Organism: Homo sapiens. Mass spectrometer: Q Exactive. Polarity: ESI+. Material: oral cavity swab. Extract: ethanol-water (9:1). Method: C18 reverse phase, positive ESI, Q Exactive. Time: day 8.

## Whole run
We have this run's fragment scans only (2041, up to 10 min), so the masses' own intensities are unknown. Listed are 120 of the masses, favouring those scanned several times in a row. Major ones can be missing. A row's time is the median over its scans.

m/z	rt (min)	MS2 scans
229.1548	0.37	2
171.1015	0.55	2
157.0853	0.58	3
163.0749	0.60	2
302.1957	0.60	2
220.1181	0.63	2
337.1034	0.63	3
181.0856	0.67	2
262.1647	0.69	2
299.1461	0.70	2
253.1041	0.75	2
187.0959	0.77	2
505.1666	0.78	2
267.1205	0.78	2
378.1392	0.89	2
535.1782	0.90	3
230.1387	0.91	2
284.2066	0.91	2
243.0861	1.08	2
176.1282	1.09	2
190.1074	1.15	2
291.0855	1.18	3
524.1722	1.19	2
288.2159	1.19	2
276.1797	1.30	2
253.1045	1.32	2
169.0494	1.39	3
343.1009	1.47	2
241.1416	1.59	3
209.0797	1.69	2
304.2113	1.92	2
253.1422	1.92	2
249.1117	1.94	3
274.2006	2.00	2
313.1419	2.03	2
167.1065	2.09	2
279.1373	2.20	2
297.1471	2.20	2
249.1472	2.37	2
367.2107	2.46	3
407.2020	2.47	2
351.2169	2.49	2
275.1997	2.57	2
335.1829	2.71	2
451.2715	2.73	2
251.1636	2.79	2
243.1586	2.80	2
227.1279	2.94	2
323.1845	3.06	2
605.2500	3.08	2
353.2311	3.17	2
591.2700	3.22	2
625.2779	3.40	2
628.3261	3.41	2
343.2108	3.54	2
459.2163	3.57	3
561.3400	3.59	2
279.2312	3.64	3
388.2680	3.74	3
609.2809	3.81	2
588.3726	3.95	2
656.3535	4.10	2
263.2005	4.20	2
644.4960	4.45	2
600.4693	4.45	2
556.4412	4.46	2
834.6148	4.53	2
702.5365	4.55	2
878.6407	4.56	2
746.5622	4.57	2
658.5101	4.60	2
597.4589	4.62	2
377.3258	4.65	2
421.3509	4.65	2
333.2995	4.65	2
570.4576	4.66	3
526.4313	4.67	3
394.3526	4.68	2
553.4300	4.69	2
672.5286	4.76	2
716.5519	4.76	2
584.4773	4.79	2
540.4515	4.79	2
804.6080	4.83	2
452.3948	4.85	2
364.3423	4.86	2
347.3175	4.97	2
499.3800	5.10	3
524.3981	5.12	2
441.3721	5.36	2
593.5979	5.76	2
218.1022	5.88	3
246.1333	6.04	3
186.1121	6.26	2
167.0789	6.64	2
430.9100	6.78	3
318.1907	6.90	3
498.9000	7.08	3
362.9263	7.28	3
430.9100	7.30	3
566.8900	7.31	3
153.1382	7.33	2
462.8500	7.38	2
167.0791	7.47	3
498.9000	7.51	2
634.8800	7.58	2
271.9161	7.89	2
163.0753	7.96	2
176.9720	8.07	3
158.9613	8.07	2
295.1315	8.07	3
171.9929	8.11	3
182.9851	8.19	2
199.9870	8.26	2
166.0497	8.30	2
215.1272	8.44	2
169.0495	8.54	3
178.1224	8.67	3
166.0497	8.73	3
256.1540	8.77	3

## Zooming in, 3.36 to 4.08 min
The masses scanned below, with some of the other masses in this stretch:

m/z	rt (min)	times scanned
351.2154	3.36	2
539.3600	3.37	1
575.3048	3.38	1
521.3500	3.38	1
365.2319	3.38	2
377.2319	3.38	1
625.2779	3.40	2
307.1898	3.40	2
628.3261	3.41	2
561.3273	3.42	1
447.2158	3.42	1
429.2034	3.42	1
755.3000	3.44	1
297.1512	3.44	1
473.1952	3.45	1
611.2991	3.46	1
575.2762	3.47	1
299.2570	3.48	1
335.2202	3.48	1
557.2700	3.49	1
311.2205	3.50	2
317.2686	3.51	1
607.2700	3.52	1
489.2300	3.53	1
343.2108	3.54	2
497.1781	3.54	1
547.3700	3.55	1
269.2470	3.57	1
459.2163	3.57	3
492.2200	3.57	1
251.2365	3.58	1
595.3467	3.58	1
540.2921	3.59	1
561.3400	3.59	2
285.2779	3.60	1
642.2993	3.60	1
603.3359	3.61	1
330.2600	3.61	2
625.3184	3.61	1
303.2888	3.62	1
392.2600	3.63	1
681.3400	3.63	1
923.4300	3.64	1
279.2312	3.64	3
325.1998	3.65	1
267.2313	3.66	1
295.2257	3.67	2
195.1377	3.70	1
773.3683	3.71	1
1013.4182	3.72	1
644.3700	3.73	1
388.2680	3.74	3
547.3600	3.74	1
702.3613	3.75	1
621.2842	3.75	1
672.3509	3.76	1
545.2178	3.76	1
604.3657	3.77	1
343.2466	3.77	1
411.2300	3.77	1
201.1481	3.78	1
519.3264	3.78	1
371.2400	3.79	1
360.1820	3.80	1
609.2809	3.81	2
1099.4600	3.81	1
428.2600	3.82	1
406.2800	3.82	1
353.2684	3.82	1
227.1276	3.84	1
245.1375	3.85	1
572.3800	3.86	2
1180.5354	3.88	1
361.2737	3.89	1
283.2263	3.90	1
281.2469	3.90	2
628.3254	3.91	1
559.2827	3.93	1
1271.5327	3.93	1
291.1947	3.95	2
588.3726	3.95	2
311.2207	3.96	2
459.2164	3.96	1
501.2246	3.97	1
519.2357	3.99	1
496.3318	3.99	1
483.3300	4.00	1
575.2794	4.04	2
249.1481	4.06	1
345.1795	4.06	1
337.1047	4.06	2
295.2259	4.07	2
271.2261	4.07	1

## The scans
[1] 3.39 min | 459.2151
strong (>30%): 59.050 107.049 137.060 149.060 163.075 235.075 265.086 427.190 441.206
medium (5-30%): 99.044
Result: Mass differences fit H2O to 441.206, CH4O to 427.190. Ranked ion formulas (unconfirmed): C29H31O5+, score 0.72; C21H35N2O7S+, score 0.08. Under C29H31O5+: assigned product ions: 265.086 C17H13O3+, 235.075 C16H11O2+, 163.075 C10H11O2+, 107.049 C7H7O+.

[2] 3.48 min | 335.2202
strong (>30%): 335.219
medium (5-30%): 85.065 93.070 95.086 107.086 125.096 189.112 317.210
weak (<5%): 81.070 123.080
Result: Assigned ions: 95.086 C7H11+, 85.065 C5H9O+. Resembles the [M+H-H2O]+ spectrum of FA 18:3;O2 (m/z 293.2111); the precursor differs by +C2H2O. That gives C20H31O4+. The formula is firmer than the structure.

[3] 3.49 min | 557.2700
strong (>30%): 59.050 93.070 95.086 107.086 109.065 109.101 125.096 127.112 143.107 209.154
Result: By mass alone: 109.101 C8H13+, 107.086 C8H11+, 95.086 C7H11+, 93.070 C7H9+, 59.050 C3H7O+. Ranked ion formulas (unconfirmed): C24H46O12P+, score 0.18.

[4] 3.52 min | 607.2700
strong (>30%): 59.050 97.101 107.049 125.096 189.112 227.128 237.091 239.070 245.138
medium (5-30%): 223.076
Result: By mass alone: 97.101 C7H13+, 59.050 C3H7O+. Ranked ion formulas (unconfirmed): C38H39O7+, score 0.46; C26H43N2O14+, score 0.28.

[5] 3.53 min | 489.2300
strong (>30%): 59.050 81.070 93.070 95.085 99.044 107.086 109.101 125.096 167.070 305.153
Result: By mass alone: 109.101 C8H13+, 107.086 C8H11+, 95.085 C7H11+, 93.070 C7H9+, 59.050 C3H7O+. Ranked ion formulas (unconfirmed): C27H37O6S+, score 0.11. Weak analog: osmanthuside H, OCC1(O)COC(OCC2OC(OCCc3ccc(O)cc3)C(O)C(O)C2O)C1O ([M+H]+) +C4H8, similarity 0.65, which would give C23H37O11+.

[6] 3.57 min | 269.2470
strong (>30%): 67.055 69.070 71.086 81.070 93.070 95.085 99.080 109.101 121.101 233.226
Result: Assigned product ions: 95.085 C7H11+, 81.070 C6H9+. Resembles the [M+H]+ spectrum of FA 18:1 (m/z 283.2632); the precursor differs by -CH2. So [M+H]+ of C17H32O2. Suggests one CH2 fewer (demethylated form or lower homolog). The scaffold is a hypothesis.

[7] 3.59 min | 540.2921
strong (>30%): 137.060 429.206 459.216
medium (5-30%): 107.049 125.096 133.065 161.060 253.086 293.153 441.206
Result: Ranked ion formulas (unconfirmed): C24H47NO10P+, score 0.22; C29H43NNaO7+, score 0.11.

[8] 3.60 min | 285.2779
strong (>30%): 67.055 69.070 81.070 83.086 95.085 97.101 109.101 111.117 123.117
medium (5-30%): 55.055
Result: Fragment formulas: 97.101 C7H13+, 95.085 C7H11+, 83.086 C6H11+, 81.070 C6H9+. Ion formula C18H37O2+; adduct and structure open. Confidence 1.00. Likely class: Fatty Acyls.

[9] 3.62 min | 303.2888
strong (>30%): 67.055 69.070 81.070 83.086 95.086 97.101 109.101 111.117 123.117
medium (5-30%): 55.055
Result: Fragments: 109.101 C8H13+, 97.101 C7H13+, 95.086 C7H11+, 83.086 C6H11+, 81.070 C6H9+, 69.070 C5H9+. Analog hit: 9,10-Dihydroxystearic acid | CCCCCCCCC(O)C(O)CCCCCCCC(=O)O | [M+H-H2O]+ | delta +4.0313 | +H4. That gives C18H39O3+. Reads as four more hydrogens. The scaffold is a hypothesis.

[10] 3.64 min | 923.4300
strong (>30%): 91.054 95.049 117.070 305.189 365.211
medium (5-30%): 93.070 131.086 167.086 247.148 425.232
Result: By mass alone: 131.086 C10H11+, 117.070 C9H9+, 93.070 C7H9+, 91.054 C7H7+. Possible markers: 91.054 (benzyl or tropylium).

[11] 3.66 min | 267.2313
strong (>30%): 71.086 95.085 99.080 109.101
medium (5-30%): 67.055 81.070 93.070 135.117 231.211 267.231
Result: Assigned product ions: 109.101 C8H13+, 71.086 C5H11+. Ion formula C17H31O2+; adduct and structure open. Confidence 0.99.

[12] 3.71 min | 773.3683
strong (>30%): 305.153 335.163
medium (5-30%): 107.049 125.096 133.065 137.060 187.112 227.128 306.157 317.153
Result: Not annotated.

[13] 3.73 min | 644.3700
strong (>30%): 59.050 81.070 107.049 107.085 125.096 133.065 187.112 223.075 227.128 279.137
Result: By mass alone: 107.085 C8H11+, 81.070 C6H9+, 59.050 C3H7O+.

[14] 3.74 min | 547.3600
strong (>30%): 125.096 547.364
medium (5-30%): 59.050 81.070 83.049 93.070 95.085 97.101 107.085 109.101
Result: By mass alone: 109.101 C8H13+, 107.085 C8H11+, 95.085 C7H11+, 81.070 C6H9+, 59.050 C3H7O+. Ranked ion formulas (unconfirmed): C32H51O7+, score 0.33.

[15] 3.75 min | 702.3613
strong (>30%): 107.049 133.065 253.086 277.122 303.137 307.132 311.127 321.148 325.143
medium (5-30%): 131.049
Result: Unassigned.

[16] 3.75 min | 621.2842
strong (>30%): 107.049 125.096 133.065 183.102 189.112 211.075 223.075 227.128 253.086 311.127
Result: Ranked ion formulas (unconfirmed): C39H41O7+, score 0.14.

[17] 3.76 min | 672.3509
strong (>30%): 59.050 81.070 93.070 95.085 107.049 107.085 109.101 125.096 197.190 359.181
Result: Best ion formula, uncertain: C31H55NNaO13+. Another ion of the same compound would help confirm this. Confidence 0.63.

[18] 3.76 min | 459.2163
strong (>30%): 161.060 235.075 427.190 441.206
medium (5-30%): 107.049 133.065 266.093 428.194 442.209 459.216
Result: Mass differences fit H2O to 441.206, CH4O to 427.190. Ranked ion formulas (unconfirmed): C21H35N2O7S+, score 0.12.

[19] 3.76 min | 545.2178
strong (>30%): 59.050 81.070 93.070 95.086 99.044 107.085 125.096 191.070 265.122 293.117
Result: By mass alone: 107.085 C8H11+, 95.086 C7H11+, 93.070 C7H9+, 81.070 C6H9+, 59.050 C3H7O+. Ranked ion formulas (unconfirmed): C32H33O8+, score 0.14; C25H37O13+, score 0.09.

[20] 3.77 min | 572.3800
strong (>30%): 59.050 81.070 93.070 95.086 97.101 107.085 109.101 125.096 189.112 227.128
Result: C30H54NO9+; most likely C30H50O9 as [M+NH4]+. No structure assigned. This scan alone may not settle the call. Confidence 0.76.

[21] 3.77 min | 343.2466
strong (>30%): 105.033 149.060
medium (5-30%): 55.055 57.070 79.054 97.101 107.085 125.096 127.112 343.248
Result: Ion formula C19H35O5+; adduct and structure open. This scan alone may not settle the call. Confidence 0.92.

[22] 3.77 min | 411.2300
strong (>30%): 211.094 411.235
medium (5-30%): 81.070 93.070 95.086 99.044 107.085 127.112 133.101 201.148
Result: By mass alone: 133.101 C10H13+, 107.085 C8H11+, 95.086 C7H11+, 93.070 C7H9+, 81.070 C6H9+.

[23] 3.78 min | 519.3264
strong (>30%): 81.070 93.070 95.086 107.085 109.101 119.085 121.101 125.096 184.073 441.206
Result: By mass alone: 109.101 C8H13+, 107.085 C8H11+, 95.086 C7H11+, 93.070 C7H9+, 81.070 C6H9+.

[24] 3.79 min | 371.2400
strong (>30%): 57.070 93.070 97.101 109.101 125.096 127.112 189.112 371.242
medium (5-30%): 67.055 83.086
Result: Fragment formulas: 189.112 C9H17O4+, 97.101 C7H13+, 93.070 C7H9+, 57.070 C4H9+. Best ion formula, uncertain: C20H35O6+. Confidence 0.88.

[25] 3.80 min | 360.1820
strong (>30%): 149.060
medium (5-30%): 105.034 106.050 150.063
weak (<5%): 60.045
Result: Fragments: 149.060 C9H9O2+, 106.050 C3H8NO3+, 105.034 C7H5O+. Best ion formula, uncertain: C20H26NO5+. Confidence 0.53.

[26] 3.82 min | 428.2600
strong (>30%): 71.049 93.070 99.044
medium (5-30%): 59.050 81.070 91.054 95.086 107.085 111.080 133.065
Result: Ion formula C20H39NNaO7+; adduct and structure open. Another ion of the same compound would help confirm this. Confidence 0.96.

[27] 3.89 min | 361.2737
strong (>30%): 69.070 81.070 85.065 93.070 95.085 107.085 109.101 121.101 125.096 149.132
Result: Fragment formulas: 149.132 C11H17+, 107.085 C8H11+, 95.085 C7H11+. Ion formula C23H37O3+; adduct and structure open. Confidence 0.99.

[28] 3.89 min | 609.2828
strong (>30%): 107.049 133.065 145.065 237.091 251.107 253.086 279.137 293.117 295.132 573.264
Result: Mass differences fit 2 H2O to 573.264. Peaks explained: 295.132 C19H19O3+, 279.137 C19H19O2+, 107.049 C7H7O+. C38H41O7+; most likely C38H40O7 as [M+H]+. No structure assigned. Confidence 0.79.

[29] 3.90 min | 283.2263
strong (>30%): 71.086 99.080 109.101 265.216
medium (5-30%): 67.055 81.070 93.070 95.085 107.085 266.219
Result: Assigned ions: 265.216 C17H29O2+, 109.101 C8H13+, 99.080 C6H11O+, 95.085 C7H11+, 81.070 C6H9+, 71.086 C5H11+. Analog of FA 18:3;O; mass difference -12.0000, -C. So [M+H]+ of C17H30O3. The scaffold is a hypothesis.

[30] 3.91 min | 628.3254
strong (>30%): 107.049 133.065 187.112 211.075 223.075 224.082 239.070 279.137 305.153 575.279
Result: Peaks explained: 187.112 C13H15O+, 107.049 C7H7O+. C38H46NO7+; most likely C38H42O7 as [M+NH4]+. No structure assigned. Confidence 0.95.
Ranked candidates for C38H42O7 [M+NH4]+:
  Oc1ccc(C=CC(C(O)CCCc2ccc(O)cc2)C2C(O)CC(CCc3ccc(O)cc3)OC2c2ccc(O)cc2)cc1 (0.11)
  something else (0.89)

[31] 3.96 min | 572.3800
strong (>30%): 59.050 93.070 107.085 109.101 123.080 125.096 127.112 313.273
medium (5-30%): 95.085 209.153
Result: Best ion formula, uncertain: C30H54NO9+. This scan alone may not settle the call. Confidence 0.65.

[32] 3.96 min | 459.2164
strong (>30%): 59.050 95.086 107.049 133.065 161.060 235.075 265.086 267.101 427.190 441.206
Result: Mass differences fit H2O to 441.206, CH4O to 427.190. Ranked ion formulas (unconfirmed): C29H31O5+, score 0.84; C27H32NaO5+, score 0.10. Under C29H31O5+: assigned product ions: 441.206 C29H29O4+, 265.086 C17H13O3+.

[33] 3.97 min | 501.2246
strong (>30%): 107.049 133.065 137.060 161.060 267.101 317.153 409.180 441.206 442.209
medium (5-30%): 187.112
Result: Mass differences fit C2H4O2 to 441.206. Assigned product ions: 441.206 C29H29O4+, 267.101 C17H15O3+, 137.060 C8H9O2+. C31H33O6+; most likely C31H32O6 as [M+H]+. No structure assigned. Confidence 0.82.
Ranked candidates for C31H32O6 [M+H]+:
  COc1cc(C2Oc3c(ccc4c3C3(CCCC3)Cc3cccc(OC)c3-4)C2COC(C)=O)ccc1O (in silico) (0.12)
  something else (0.88)

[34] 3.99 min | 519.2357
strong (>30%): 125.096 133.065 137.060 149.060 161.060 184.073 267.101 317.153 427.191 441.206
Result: Unassigned.

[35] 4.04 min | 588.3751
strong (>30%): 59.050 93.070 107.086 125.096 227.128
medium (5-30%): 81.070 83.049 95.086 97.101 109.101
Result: C30H54NO10+; most likely C30H50O10 as [M+NH4]+. No structure assigned. This scan alone may not settle the call. Confidence 0.81.

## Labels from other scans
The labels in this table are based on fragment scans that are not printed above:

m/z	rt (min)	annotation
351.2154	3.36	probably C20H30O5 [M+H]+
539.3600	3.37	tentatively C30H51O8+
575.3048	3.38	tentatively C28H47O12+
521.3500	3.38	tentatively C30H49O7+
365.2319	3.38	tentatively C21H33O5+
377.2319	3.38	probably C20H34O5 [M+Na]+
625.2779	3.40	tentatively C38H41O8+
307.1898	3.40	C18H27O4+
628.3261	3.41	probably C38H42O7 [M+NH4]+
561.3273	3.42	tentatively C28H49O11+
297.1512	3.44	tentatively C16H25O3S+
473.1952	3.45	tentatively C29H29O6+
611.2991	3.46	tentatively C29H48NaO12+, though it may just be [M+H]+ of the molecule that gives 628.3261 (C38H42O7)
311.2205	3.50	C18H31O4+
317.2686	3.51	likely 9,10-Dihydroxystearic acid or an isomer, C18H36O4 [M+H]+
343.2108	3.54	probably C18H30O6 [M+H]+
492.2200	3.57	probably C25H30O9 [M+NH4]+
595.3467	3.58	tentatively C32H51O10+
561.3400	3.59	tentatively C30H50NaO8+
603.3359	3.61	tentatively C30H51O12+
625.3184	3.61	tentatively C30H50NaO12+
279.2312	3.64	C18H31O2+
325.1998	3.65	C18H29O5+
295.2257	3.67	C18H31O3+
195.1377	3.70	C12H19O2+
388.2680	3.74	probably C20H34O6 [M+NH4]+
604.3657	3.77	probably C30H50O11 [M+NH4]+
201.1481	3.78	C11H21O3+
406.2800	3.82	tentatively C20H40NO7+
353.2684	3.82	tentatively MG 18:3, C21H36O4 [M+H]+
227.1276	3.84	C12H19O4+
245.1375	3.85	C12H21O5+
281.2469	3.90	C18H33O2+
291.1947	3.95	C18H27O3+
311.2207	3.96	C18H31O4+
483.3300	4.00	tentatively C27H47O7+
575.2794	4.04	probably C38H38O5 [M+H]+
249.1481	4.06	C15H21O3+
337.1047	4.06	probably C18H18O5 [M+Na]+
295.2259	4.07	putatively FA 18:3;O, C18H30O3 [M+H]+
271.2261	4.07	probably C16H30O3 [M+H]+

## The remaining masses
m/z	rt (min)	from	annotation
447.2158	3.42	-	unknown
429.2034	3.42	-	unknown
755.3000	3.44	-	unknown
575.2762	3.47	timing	probably [M+H-2H2O]+ of the molecule that gives 628.3261 (C38H42O7)
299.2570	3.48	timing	probably [M+H-H2O]+ of the molecule that gives 317.2686 (likely 9,10-Dihydroxystearic acid or an isomer)
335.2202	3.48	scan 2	C20H31O4+
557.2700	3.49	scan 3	unknown
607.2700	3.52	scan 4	unknown
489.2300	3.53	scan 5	unknown
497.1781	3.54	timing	probably [M+Na]+ of the molecule that gives 492.2200 (C25H30O9)
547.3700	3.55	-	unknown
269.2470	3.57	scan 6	probably C17H32O2 [M+H]+
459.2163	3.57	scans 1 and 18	unknown
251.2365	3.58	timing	probably [M+H-H2O]+ of the molecule that gives 269.2470 (C17H32O2)
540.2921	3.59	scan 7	unknown
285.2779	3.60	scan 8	C18H37O2+
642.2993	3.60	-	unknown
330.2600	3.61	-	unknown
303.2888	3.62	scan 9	C18H39O3+
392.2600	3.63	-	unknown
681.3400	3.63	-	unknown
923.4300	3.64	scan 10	unknown
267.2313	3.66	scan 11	C17H31O2+
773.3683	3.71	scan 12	unknown
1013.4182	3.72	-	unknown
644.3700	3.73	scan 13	unknown
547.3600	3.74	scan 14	unknown
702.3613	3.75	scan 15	unknown
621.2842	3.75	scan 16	unknown
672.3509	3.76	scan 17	tentatively C31H55NNaO13+
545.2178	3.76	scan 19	unknown
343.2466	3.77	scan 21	probably C19H35O5+
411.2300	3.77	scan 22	unknown
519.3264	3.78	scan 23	unknown
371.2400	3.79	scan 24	tentatively C20H35O6+
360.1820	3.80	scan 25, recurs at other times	tentatively C20H26NO5+ (perhaps background, or a peak's tail)
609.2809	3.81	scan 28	probably C38H40O7 [M+H]+
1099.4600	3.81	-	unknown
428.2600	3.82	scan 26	probably C20H39NNaO7+
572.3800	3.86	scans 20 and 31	probably C30H50O9 [M+NH4]+
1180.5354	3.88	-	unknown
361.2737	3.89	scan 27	C23H37O3+
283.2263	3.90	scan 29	probably C17H30O3 [M+H]+
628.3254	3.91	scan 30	probably C38H42O7 [M+NH4]+
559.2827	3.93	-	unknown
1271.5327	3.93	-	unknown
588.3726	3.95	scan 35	probably C30H50O10 [M+NH4]+
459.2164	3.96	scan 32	unknown
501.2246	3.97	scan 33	probably C31H32O6 [M+H]+
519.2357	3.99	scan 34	unknown
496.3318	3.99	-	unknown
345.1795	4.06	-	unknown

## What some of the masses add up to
- At 3.41 min, 2 masses probably come from one molecule, C38H42O7: 628.3261 [M+NH4]+ and 575.2762 [M+H-2H2O]+.
- At 3.51 min, 2 masses probably come from one molecule, likely 9,10-Dihydroxystearic acid or an isomer (C18H36O4): 317.2686 [M+H]+ and 299.2570 [M+H-H2O]+.
- At 3.57 min, 2 masses probably come from one molecule, C17H32O2: 269.2470 [M+H]+ and 251.2365 [M+H-H2O]+.
- At 3.57 min, 2 masses probably come from one molecule, C25H30O9: 492.2200 [M+NH4]+ and 497.1781 [M+Na]+.